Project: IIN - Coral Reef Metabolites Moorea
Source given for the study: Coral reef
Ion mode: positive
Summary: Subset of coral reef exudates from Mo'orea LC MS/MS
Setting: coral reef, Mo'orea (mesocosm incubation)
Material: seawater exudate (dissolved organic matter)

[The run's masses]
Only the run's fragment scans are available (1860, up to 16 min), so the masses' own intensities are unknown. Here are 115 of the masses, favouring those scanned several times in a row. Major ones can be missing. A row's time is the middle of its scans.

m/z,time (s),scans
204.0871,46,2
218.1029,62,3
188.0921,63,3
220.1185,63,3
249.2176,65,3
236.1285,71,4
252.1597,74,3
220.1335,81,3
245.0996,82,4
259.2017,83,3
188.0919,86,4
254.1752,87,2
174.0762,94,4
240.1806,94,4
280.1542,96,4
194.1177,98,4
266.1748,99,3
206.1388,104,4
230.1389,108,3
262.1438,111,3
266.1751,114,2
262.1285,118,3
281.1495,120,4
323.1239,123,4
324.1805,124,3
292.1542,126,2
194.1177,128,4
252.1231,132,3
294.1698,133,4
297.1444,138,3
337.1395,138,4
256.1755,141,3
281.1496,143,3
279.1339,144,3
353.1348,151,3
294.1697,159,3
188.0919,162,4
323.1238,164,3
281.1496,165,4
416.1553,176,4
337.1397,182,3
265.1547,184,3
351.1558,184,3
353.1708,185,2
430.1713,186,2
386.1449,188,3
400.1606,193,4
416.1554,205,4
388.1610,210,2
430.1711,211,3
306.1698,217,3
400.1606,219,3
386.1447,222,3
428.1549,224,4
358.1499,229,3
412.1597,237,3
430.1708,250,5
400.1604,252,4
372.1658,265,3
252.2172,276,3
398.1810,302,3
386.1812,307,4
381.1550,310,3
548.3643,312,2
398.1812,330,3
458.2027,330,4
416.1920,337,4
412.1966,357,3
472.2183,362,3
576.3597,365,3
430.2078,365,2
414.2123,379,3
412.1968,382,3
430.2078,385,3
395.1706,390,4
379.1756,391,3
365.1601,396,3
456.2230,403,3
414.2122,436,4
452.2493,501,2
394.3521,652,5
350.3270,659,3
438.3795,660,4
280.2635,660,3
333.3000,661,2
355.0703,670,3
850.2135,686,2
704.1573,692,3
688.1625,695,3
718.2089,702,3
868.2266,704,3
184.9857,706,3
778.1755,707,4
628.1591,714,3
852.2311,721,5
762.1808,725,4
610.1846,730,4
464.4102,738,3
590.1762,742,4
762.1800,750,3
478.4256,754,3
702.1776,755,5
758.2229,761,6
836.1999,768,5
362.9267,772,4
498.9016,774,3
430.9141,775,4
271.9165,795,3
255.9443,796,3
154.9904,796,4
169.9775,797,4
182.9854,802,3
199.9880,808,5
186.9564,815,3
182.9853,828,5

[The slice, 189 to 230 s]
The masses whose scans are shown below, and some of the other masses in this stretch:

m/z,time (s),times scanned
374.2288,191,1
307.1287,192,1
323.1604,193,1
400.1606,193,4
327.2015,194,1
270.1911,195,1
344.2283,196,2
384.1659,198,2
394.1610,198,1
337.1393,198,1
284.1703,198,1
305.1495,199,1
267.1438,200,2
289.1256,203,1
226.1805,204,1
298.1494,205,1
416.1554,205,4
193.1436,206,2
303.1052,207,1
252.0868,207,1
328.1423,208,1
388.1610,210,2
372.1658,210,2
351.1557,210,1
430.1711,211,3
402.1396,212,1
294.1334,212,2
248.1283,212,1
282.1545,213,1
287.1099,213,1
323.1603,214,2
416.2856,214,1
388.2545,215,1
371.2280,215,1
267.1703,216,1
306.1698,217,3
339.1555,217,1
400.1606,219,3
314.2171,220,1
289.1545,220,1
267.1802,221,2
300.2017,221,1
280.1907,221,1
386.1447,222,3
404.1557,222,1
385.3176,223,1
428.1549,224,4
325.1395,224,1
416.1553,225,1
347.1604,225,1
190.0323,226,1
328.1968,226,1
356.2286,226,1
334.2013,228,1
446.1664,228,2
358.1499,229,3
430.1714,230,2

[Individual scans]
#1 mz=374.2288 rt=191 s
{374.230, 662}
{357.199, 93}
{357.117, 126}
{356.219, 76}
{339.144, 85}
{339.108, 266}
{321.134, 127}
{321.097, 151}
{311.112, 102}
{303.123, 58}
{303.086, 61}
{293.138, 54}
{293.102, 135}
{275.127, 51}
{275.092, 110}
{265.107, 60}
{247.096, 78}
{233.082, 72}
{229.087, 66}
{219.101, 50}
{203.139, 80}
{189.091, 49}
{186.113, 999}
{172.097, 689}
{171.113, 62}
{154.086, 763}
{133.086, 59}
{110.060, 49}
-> Candidate ion formulas, none certain: C17H32N3O6+, score 0.93. The first would be C17H31N3O6 as [M+H]+. Under C17H32N3O6+: peaks explained: 356.219 C17H30N3O5+, 203.139 C9H19N2O3+, 189.091 C12H13O2+, 186.113 C9H16NO3+, 172.097 C8H14NO3+, 171.113 C8H15N2O2+, 154.086 C8H12NO2+, 133.086 C6H13O3+, 110.060 C6H8NO+.

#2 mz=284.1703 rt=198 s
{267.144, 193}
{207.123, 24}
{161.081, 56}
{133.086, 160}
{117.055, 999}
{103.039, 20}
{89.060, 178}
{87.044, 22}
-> Tentatively COC(=O)COCCOCCOCCOCCO (C11H22O7, [M+NH4]+). (p = 0.69).
Assigned peaks:
- m/z 89.060 C4H9O2+ (loss of C7H17NO5)
- m/z 117.055 C5H9O3+
- m/z 133.086 C6H13O3+ (loss of C5H13NO4)
- m/z 267.144 C11H23O7+ (loss of NH3)
Candidates for C11H22O7 [M+NH4]+, with the chance of each:
- COC(=O)COCCOCCOCCOCCO, p=69%
- not listed, p=31%

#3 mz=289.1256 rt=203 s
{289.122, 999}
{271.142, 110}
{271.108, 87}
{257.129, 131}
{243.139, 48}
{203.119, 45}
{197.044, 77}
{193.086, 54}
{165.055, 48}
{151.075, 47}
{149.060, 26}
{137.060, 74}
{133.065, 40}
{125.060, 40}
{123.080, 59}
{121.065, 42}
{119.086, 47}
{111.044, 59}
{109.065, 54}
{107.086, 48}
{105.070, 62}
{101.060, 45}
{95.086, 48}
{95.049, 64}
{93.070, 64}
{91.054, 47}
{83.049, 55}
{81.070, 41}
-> Comes out with scan 2, and together they fit one molecule, C11H22O7, as [M+NH4]+ there and [M+Na]+ here. That would make the ion C11H22NaO7+.
Assigned peaks:
- m/z 81.070 C6H9+
- m/z 83.049 C5H7O+
- m/z 91.054 C7H7+
- m/z 93.070 C7H9+
- m/z 95.049 C6H7O+
- m/z 95.086 C7H11+
- m/z 101.060 C5H9O2+ (loss of C6H13NaO5)
- m/z 105.070 C8H9+
- m/z 107.086 C8H11+
- m/z 109.065 C7H9O+
- m/z 111.044 C6H7O2+
- m/z 119.086 C9H11+
- m/z 121.065 C8H9O+
- m/z 123.080 C8H11O+
- m/z 125.060 C7H9O2+
- m/z 133.065 C9H9O+
- m/z 137.060 C8H9O2+
- m/z 149.060 C9H9O2+
- m/z 151.075 C9H11O2+
- m/z 165.055 C9H9O3+
- m/z 193.086 C11H13O3+

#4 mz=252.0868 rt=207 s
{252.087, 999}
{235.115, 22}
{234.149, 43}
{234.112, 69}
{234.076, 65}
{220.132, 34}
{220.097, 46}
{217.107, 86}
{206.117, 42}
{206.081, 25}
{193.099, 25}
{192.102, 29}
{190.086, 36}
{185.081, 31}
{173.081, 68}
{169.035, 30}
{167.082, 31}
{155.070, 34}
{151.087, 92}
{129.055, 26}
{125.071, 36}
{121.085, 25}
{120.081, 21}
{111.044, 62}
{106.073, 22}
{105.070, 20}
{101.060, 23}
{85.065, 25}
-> Mass differences fit H2O to 234.076, CH2O2 to 206.081. Low-mass fragments fit 155.070 C8H11O3+, 129.055 C6H9O3+, 120.081 C8H10N+, 111.044 C6H7O2+, 105.070 C8H9+, 101.060 C5H9O2+, 85.065 C5H9O+.

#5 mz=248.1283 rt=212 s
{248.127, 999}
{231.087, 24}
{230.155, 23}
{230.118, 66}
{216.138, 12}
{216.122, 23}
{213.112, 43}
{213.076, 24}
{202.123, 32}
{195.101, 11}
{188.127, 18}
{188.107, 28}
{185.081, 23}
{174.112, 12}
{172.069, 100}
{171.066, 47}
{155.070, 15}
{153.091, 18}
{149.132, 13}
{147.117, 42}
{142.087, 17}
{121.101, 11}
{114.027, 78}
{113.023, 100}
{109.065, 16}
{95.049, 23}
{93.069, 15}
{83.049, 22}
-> Tentative composition C14H18NO3+. (p = 0.75).
Assigned peaks:
- m/z 83.049 C5H7O+ (loss of C9H11NO2)
- m/z 93.069 C7H9+ (loss of C7H9NO3)
- m/z 95.049 C6H7O+ (loss of C8H11NO2)
- m/z 109.065 C7H9O+ (loss of C7H9NO2)
- m/z 113.023 C5H5O3+ (loss of C9H13N)
- m/z 121.101 C9H13+ (loss of C5H5NO3)
- m/z 142.087 C7H12NO2+ (loss of C7H6O)
- m/z 147.117 C11H15+ (loss of C3H3NO3)
- m/z 149.132 C11H17+ (loss of C3HNO3)
- m/z 153.091 C9H13O2+ (loss of C5H5NO)
- m/z 155.070 C8H11O3+ (loss of C6H7N)
- m/z 188.107 C12H14NO+ (loss of C2H4O2)
- m/z 202.123 C13H16NO+ (loss of CH2O2)
- m/z 230.118 C14H16NO2+ (loss of H2O)
- m/z 248.127 precursor

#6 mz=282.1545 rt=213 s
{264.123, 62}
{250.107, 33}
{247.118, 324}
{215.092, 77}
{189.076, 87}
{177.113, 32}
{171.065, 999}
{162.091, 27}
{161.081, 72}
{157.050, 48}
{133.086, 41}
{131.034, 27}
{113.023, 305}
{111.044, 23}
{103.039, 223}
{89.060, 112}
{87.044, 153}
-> Ion C11H24NO7+, likely [M+NH4]+ of C11H20O7; structure open. (p = 0.87).
Assigned peaks:
- m/z 87.044 C4H7O2+ (loss of C7H17NO5)
- m/z 89.060 C4H9O2+ (loss of C7H15NO5)
- m/z 103.039 C4H7O3+ (loss of C7H17NO4)
- m/z 113.023 C5H5O3+
- m/z 133.086 C6H13O3+ (loss of C5H11NO4)
- m/z 161.081 C7H13O4+ (loss of C4H11NO3)
- m/z 171.065 C8H11O4+
- m/z 189.076 C8H13O5+
- m/z 215.092 C10H15O5+
- m/z 247.118 C11H19O6+ (loss of H2O + NH3)

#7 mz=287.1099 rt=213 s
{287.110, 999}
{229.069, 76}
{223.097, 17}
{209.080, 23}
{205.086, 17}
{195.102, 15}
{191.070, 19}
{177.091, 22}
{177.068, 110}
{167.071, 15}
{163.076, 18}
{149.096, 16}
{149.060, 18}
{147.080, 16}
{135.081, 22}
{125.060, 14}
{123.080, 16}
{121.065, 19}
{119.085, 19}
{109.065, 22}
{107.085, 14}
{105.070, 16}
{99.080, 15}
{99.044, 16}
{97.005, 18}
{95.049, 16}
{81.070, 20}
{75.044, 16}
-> Elutes with scan 6, and together they fit one molecule, C11H20O7, as [M+NH4]+ there and [M+Na]+ here. So this ion is probably C11H20NaO7+.
Assigned peaks:
- m/z 75.044 C3H7O2+
- m/z 81.070 C6H9+
- m/z 95.049 C6H7O+
- m/z 99.044 C5H7O2+ (loss of C6H13NaO5)
- m/z 99.080 C6H11O+ (loss of C5H9NaO6)
- m/z 105.070 C8H9+
- m/z 107.085 C8H11+
- m/z 109.065 C7H9O+
- m/z 119.085 C9H11+
- m/z 121.065 C8H9O+
- m/z 123.080 C8H11O+
- m/z 125.060 C7H9O2+
- m/z 135.081 C9H11O+
- m/z 147.080 C10H11O+
- m/z 149.060 C9H9O2+
- m/z 149.096 C10H13O+
- m/z 163.076 C10H11O2+
- m/z 167.071 C9H11O3+
- m/z 191.070 C11H11O3+
- m/z 195.102 C11H15O3+
- m/z 209.080 C11H13O4+
- m/z 229.069 C8H14NaO6+ (loss of C3H6O)
- m/z 287.110 precursor

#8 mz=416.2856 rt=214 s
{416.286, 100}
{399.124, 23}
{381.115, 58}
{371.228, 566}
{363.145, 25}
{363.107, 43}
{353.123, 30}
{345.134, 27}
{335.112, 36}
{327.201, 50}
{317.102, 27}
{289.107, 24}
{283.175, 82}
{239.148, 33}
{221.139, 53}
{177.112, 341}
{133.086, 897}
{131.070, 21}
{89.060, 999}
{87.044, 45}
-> Ion C18H42NO9+, likely [M+NH4]+ of C18H38O9; structure open. (p = 0.82).
Assigned peaks:
- m/z 87.044 C4H7O2+
- m/z 89.060 C4H9O2+
- m/z 133.086 C6H13O3+
- m/z 177.112 C8H17O4+
- m/z 221.139 C10H21O5+
- m/z 283.175 C12H27O7+ (loss of C6H15NO2)
- m/z 327.201 C14H31O8+ (loss of C4H11NO)
- m/z 371.228 C16H35O9+ (loss of C2H7N)
- m/z 416.286 precursor
Candidates for C18H38O9 [M+NH4]+, with the chance of each:
- 3,6,9,12,15,18,21,24-octaoxahexacosan-1-ol, CCOCCOCCOCCOCCOCCOCCOCCOCCO, p=41%
- not listed, p=59%

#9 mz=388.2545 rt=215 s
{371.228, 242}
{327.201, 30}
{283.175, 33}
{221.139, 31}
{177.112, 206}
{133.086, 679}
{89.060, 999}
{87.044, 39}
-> C16H34O9, seen as [M+NH4]+; assigned to Octaethylene glycol, OCCOCCOCCOCCOCCOCCOCCOCCO. (p = 0.91). Likely class: Organooxygen compounds.
Assigned peaks:
- m/z 89.060 C4H9O2+ from *CCOCCO
- m/z 133.086 C6H13O3+ from *CCOCCOCCO
- m/z 177.112 C8H17O4+ from *CCOCCOCCOCCO
- m/z 371.228 C16H35O9+ (loss of NH3)
Candidates for C16H34O9 [M+NH4]+, with the chance of each:
- Octaethylene glycol, OCCOCCOCCOCCOCCOCCOCCOCCO, p=91%
- not listed, p=9%

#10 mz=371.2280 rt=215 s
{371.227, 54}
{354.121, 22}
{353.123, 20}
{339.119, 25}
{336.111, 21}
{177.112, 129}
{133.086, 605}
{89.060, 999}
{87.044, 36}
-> Appears at about the same time as scan 9, and together they fit one molecule, C16H34O9, as [M+NH4]+ there and [M+H]+ here. Tentatively Octaethylene glycol, OCCOCCOCCOCCOCCOCCOCCOCCO (C16H34O9, [M+H]+). (p = 0.64).
Assigned peaks:
- m/z 89.060 C4H9O2+
- m/z 133.086 C6H13O3+
- m/z 177.112 C8H17O4+ (loss of C8H18O5)
- m/z 371.227 precursor
Candidates for C16H34O9 [M+H]+, with the chance of each:
- Octaethylene glycol, OCCOCCOCCOCCOCCOCCOCCOCCO, p=64%
- not listed, p=36%

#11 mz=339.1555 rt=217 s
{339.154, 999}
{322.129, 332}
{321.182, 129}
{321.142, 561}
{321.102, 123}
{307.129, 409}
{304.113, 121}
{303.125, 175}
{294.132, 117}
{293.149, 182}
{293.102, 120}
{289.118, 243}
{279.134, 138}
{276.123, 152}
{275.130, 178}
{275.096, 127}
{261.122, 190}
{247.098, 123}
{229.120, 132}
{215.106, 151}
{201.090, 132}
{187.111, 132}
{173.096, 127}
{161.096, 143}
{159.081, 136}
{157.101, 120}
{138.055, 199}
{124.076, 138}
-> Ion formula C16H23N2O6+; adduct and structure open. (p = 0.98).
Assigned peaks:
- m/z 124.076 C7H10NO+
- m/z 138.055 C7H8NO2+
- m/z 157.101 C12H13+ (loss of C4H10N2O6)
- m/z 159.081 C11H11O+ (loss of C5H12N2O5)
- m/z 161.096 C11H13O+ (loss of C5H10N2O5)
- m/z 173.096 C12H13O+ (loss of C4H10N2O5)
- m/z 187.111 C13H15O+ (loss of C3H8N2O5)
- m/z 201.090 C13H13O2+ (loss of C3H10N2O4)
- m/z 215.106 C14H15O2+ (loss of C2H8N2O4)
- m/z 276.123 C15H18NO4+ (loss of CH5NO2)
- m/z 279.134 C14H19N2O4+ (loss of C2H4O2)
- m/z 289.118 C15H17N2O4+
- m/z 293.102 C15H17O6+ (loss of CH6N2)
- m/z 293.149 C15H21N2O4+ (loss of CH2O2)
- m/z 307.129 C15H19N2O5+ (loss of CH4O)
- m/z 322.129 C16H20NO6+ (loss of NH3)
- m/z 339.154 precursor

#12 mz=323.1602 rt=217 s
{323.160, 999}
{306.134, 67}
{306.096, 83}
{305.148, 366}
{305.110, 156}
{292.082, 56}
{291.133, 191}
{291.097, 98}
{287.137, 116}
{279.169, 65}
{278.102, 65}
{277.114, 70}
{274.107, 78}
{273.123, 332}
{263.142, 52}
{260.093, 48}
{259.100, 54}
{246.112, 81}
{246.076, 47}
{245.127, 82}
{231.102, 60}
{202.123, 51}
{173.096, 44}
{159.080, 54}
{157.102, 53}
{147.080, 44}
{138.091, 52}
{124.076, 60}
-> Ion formula C16H23N2O5+; adduct and structure open. (p = 0.98).
Assigned peaks:
- m/z 124.076 C7H10NO+ (loss of C9H13NO4)
- m/z 138.091 C8H12NO+ (loss of C8H11NO4)
- m/z 147.080 C10H11O+ (loss of C6H12N2O4)
- m/z 157.102 C12H13+ (loss of C4H10N2O5)
- m/z 159.080 C11H11O+ (loss of C5H12N2O4)
- m/z 173.096 C12H13O+ (loss of C4H10N2O4)
- m/z 202.123 C13H16NO+ (loss of C3H7NO4)
- m/z 231.102 C14H15O3+ (loss of C2H8N2O2)
- m/z 246.076 C13H12NO4+
- m/z 246.112 C14H16NO3+ (loss of C2H7NO2)
- m/z 260.093 C14H14NO4+
- m/z 273.123 C15H17N2O3+
- m/z 274.107 C15H16NO4+
- m/z 278.102 C14H16NO5+ (loss of C2H7N)
- m/z 279.169 C15H23N2O3+ (loss of CO2)
- m/z 291.133 C15H19N2O4+ (loss of CH4O)
- m/z 306.134 C16H20NO5+ (loss of NH3)
- m/z 323.160 precursor

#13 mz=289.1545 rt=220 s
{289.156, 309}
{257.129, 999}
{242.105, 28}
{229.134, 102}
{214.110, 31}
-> Tentatively COC(=O)c1ccc(C)cc1C1=NC(C)(C(C)C)C(=O)N1 (C16H20N2O3, [M+H]+). (p = 0.62).
Assigned peaks:
- m/z 229.134 C14H17N2O+ (loss of C2H4O2)
- m/z 257.129 C15H17N2O2+ (loss of CH4O)
- m/z 289.156 precursor
Candidates for C16H20N2O3 [M+H]+, with the chance of each:
- COC(=O)c1ccc(C)cc1C1=NC(C)(C(C)C)C(=O)N1, p=62%
- Imazamethabenz methyl (meta), COC(=O)c1cc(C)ccc1C1=NC(C)(C(C)C)C(=O)N1, p=16%
- Rollipyrrole, C=CC1=C(C)C(=O)NC1(C=C1NC(=O)C(CC)=C1C)OC, p=6%
- CCC1=C(C)C(=O)NC1=Cc1[nH]c(C)c(C(=O)OC)c1C, p=4%
- not listed, p=12%

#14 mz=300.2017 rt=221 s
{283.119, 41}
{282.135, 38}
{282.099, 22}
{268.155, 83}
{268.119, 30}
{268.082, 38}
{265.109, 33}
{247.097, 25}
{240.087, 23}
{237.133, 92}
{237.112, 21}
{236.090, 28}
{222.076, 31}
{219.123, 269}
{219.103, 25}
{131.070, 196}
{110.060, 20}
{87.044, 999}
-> Tentatively Hexaethylene glycol, OCCOCCOCCOCCOCCOCCO (C12H26O7, [M+NH4]+). (p = 0.58).
Assigned peaks:
- m/z 87.044 C4H7O2+
- m/z 131.070 C6H11O3+
- m/z 219.123 C10H19O5+
- m/z 237.133 C10H21O6+
Candidates for C12H26O7 [M+NH4]+, with the chance of each:
- Hexaethylene glycol, OCCOCCOCCOCCOCCOCCO, p=58%
- not listed, p=42%

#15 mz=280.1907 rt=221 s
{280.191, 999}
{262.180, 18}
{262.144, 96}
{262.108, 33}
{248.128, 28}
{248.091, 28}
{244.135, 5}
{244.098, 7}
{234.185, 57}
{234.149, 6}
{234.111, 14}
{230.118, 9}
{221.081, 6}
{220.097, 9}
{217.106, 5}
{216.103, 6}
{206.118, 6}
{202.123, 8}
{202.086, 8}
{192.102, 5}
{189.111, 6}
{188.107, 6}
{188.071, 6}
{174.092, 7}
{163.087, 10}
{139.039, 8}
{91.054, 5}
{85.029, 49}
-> Tentative composition C16H26NO3+.

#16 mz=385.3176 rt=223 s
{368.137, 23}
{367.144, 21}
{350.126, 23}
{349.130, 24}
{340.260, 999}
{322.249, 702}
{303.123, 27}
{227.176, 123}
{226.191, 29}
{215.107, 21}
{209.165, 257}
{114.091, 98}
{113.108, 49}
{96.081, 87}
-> Mass differences fit C2H7N to 340.260. Low-mass fragments fit 114.091 C6H12NO+, 96.081 C6H10N+. Candidate ion formulas, none certain: C20H41N4O3+, score 0.35.

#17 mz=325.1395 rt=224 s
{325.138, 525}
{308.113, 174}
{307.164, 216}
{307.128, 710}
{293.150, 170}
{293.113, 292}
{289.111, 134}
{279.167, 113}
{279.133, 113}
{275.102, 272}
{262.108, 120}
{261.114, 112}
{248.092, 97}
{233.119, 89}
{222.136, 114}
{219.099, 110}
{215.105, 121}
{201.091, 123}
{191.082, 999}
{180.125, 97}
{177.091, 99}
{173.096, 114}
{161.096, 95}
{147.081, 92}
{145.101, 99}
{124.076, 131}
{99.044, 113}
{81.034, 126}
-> [M+H]+ of C15H20N2O6; probably Quinoxalinedione + 2Methyl +, Cc1cc2[nH]c(=O)c(=O)n(CC(O)C(O)C(O)CO)c2cc1C or a near isomer. (p = 0.75).
Assigned peaks:
- m/z 81.034 C5H5O+
- m/z 99.044 C5H7O2+
- m/z 124.076 C7H10NO+
- m/z 145.101 C11H13+ (loss of C4H8N2O6)
- m/z 147.081 C10H11O+ (loss of C5H10N2O5)
- m/z 161.096 C11H13O+ (loss of C4H8N2O5)
- m/z 173.096 C12H13O+ (loss of C3H8N2O5)
- m/z 177.091 C11H13O2+ (loss of C4H8N2O4)
- m/z 191.082 C10H11N2O2+ (loss of C5H10O4)
- m/z 201.091 C13H13O2+ (loss of C2H8N2O4)
- m/z 222.136 C12H18N2O2+•
- m/z 248.092 C13H14NO4+ (loss of C2H7NO2)
- m/z 262.108 C14H16NO4+ (loss of CH5NO2)
- m/z 275.102 C14H15N2O4+
- m/z 293.113 C14H17N2O5+ (loss of CH4O)
- m/z 308.113 C15H18NO6+ (loss of NH3)
- m/z 325.138 precursor
Candidates for C15H20N2O6 [M+H]+, with the chance of each:
- Quinoxalinedione + 2Methyl +, Cc1cc2[nH]c(=O)c(=O)n(CC(O)C(O)C(O)CO)c2cc1C, p=26%
- not listed, p=74%

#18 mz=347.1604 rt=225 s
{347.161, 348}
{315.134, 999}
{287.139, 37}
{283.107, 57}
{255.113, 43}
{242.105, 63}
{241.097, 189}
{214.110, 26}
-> Tentatively COc1cc(-c2nc3c(n2O)C(=O)CC(C)(C)C3)cc(OC)c1OC or a related isomer (C18H22N2O5, [M+H]+). (p = 0.52).
Assigned peaks:
- m/z 241.097 C14H13N2O2+ (loss of C4H10O3)
- m/z 255.113 C15H15N2O2+ (loss of C3H8O3)
- m/z 283.107 C16H15N2O3+
- m/z 315.134 C17H19N2O4+ (loss of CH4O)
- m/z 347.161 precursor

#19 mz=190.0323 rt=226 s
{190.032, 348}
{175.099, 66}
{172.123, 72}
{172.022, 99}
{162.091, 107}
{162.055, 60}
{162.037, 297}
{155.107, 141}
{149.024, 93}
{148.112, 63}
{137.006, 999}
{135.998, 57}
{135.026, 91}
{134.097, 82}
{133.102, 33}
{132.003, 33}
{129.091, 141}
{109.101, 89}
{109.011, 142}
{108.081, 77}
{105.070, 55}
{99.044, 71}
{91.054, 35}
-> Tentative composition C10H8NOS+. The call may need more than this one scan. (p = 0.83).
Assigned peaks:
- m/z 109.011 C6H5S+ (loss of C4H3NO)
- m/z 135.026 C8H7S+ (loss of C2HNO)
- m/z 137.006 C7H5OS+ (loss of C3H3N)
- m/z 162.037 C9H8NS+ (loss of CO)
- m/z 172.022 C10H6NS+ (loss of H2O)
- m/z 190.032 precursor

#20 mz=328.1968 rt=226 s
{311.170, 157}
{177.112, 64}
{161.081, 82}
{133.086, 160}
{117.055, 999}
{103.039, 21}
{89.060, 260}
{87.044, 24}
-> Likely COC(=O)COCCOCCOCCOCCOCCO (C13H26O8, [M+NH4]+). (p = 0.73). Likely class: Carboxylic acids and derivatives.
Assigned peaks:
- m/z 89.060 C4H9O2+ from *CCOCCO
- m/z 117.055 C5H9O3+
- m/z 133.086 C6H13O3+ from *CCOCCOCCO
- m/z 161.081 C7H13O4+
- m/z 177.112 C8H17O4+ from *CCOCCOCCOCCO
- m/z 311.170 C13H27O8+ (loss of NH3)
Candidates for C13H26O8 [M+NH4]+, with the chance of each:
- COC(=O)COCCOCCOCCOCCOCCO, p=73%
- not listed, p=27%

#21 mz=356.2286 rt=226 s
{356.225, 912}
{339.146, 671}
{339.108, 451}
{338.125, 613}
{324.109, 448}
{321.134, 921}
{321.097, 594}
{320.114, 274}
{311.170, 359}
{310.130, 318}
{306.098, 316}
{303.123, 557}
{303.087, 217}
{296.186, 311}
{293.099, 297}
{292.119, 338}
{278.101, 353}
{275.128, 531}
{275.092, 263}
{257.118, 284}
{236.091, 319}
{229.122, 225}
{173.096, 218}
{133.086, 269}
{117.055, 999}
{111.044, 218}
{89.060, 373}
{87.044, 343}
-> Mass differences fit C2H7N to 311.170. Low-mass fragments fit 133.086 C6H13O3+, 117.055 C5H9O3+, 111.044 C6H7O2+, 89.060 C4H9O2+, 87.044 C4H7O2+.

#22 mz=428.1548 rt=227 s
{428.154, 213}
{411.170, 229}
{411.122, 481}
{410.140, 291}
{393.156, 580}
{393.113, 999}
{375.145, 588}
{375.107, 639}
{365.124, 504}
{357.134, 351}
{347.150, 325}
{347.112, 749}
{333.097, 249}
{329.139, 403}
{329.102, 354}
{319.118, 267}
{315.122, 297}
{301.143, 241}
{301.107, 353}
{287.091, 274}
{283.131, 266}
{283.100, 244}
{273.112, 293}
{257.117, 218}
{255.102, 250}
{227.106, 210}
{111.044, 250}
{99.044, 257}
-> Ion C19H26NO10+, likely [M+NH4]+ of C19H22O10; structure open. (p = 0.88).
Assigned peaks:
- m/z 99.044 C5H7O2+
- m/z 111.044 C6H7O2+
- m/z 255.102 C16H15O3+
- m/z 257.117 C16H17O3+ (loss of C3H9NO7)
- m/z 273.112 C16H17O4+ (loss of C3H9NO6)
- m/z 287.091 C16H15O5+
- m/z 301.107 C17H17O5+
- m/z 301.143 C18H21O4+ (loss of CH5NO6)
- m/z 315.122 C18H19O5+
- m/z 319.118 C17H19O6+ (loss of C2H7NO4)
- m/z 329.102 C18H17O6+
- m/z 333.097 C17H17O7+
- m/z 347.112 C18H19O7+
- m/z 365.124 C18H21O8+ (loss of CH5NO2)
- m/z 375.107 C19H19O8+ (loss of 2 H2O + NH3)
- m/z 428.154 precursor

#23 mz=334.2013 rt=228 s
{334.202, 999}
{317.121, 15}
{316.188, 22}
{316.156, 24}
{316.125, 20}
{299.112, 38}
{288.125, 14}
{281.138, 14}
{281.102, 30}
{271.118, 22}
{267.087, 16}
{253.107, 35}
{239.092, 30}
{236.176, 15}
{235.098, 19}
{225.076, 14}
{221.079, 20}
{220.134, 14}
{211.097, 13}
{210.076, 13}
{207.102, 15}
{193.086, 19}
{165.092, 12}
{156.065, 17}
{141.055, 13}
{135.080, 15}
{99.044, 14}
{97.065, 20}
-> Ion formula C19H28NO4+; adduct and structure open. This scan alone may not settle the call.

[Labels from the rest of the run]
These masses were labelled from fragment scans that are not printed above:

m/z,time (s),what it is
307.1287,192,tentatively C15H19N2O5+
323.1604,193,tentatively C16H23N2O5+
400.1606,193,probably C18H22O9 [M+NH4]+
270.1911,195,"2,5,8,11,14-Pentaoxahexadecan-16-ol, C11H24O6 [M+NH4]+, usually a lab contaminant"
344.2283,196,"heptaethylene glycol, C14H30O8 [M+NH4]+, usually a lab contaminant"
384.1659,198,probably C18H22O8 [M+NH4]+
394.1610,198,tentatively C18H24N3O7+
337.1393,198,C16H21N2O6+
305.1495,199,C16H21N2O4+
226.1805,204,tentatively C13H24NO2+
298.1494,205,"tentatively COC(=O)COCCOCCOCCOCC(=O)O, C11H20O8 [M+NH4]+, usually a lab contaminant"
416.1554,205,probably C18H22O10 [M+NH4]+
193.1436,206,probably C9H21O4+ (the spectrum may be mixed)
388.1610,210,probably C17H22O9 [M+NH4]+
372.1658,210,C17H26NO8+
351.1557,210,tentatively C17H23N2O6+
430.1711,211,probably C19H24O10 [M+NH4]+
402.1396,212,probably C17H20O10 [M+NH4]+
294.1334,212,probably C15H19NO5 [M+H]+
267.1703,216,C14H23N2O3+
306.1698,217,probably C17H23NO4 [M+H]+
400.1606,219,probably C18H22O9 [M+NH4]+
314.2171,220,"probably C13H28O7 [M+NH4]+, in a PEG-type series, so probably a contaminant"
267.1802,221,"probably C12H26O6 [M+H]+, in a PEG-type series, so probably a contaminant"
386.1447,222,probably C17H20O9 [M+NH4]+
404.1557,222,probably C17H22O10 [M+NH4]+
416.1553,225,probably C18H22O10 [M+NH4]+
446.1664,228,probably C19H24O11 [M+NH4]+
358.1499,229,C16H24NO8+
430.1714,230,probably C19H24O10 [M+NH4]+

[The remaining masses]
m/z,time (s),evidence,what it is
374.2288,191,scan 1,unknown
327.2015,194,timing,"probably [M+H]+ of the molecule that gives 344.2283 (heptaethylene glycol), usually a lab contaminant"
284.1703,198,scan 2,"tentatively COC(=O)COCCOCCOCCOCCO, C11H22O7 [M+NH4]+, usually a lab contaminant"
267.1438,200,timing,"probably [M+H]+ of the molecule that gives 284.1703 (tentatively COC(=O)COCCOCCOCCOCCO), usually a lab contaminant"
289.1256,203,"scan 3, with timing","probably [M+Na]+ of the molecule that gives 284.1703 (tentatively COC(=O)COCCOCCOCCOCCO), usually a lab contaminant"
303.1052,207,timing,"probably [M+Na]+ of the molecule that gives 298.1494 (tentatively COC(=O)COCCOCCOCCOCC(=O)O), usually a lab contaminant"
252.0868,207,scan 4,unknown
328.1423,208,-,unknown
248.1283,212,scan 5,tentatively C14H18NO3+
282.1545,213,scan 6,probably C11H20O7 [M+NH4]+
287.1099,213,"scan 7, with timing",probably [M+Na]+ of the molecule that gives 282.1545 (C11H20O7)
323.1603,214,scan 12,C16H23N2O5+
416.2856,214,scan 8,"probably C18H38O9 [M+NH4]+, in a PEG-type series, so probably a contaminant"
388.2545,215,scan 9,"Octaethylene glycol, C16H34O9 [M+NH4]+, usually a lab contaminant"
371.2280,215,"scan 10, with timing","probably [M+H]+ of the molecule that gives 388.2545 (Octaethylene glycol), usually a lab contaminant"
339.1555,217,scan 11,C16H23N2O6+
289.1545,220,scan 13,"tentatively COC(=O)c1ccc(C)cc1C1=NC(C)(C(C)C)C(=O)N1, C16H20N2O3 [M+H]+"
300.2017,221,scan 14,"tentatively Hexaethylene glycol, C12H26O7 [M+NH4]+, usually a lab contaminant"
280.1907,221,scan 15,tentatively C16H26NO3+
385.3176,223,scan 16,unknown
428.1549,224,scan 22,probably C19H22O10 [M+NH4]+
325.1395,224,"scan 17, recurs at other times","likely Quinoxalinedione + 2Methyl + or an isomer, C15H20N2O6 [M+H]+ (perhaps background, or a peak's tail)"
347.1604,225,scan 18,"tentatively COc1cc(-c2nc3c(n2O)C(=O)CC(C)(C)C3)cc(OC)c1OC or an isomer, C18H22N2O5 [M+H]+"
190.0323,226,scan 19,tentatively C10H8NOS+
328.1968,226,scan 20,"likely COC(=O)COCCOCCOCCOCCOCCO, C13H26O8 [M+NH4]+, usually a lab contaminant"
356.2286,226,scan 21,unknown
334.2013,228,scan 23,probably C19H28NO4+

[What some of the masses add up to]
- At 196 s, 2 masses probably come from one molecule, heptaethylene glycol (C14H30O8), usually a lab contaminant: 344.2283 [M+NH4]+ and 327.2015 [M+H]+.
- At 198 s, 3 masses probably come from one molecule, tentatively COC(=O)COCCOCCOCCOCCO (C11H22O7), usually a lab contaminant: 284.1703 [M+NH4]+, 267.1438 [M+H]+ and 289.1256 [M+Na]+.
- At 205 s, 2 masses probably come from one molecule, tentatively COC(=O)COCCOCCOCCOCC(=O)O (C11H20O8), usually a lab contaminant: 298.1494 [M+NH4]+ and 303.1052 [M+Na]+.
- At 213 s, 2 masses probably come from one molecule, C11H20O7: 282.1545 [M+NH4]+ and 287.1099 [M+Na]+.
- At 215 s, 2 masses probably come from one molecule, Octaethylene glycol (C16H34O9), usually a lab contaminant: 388.2545 [M+NH4]+ and 371.2280 [M+H]+.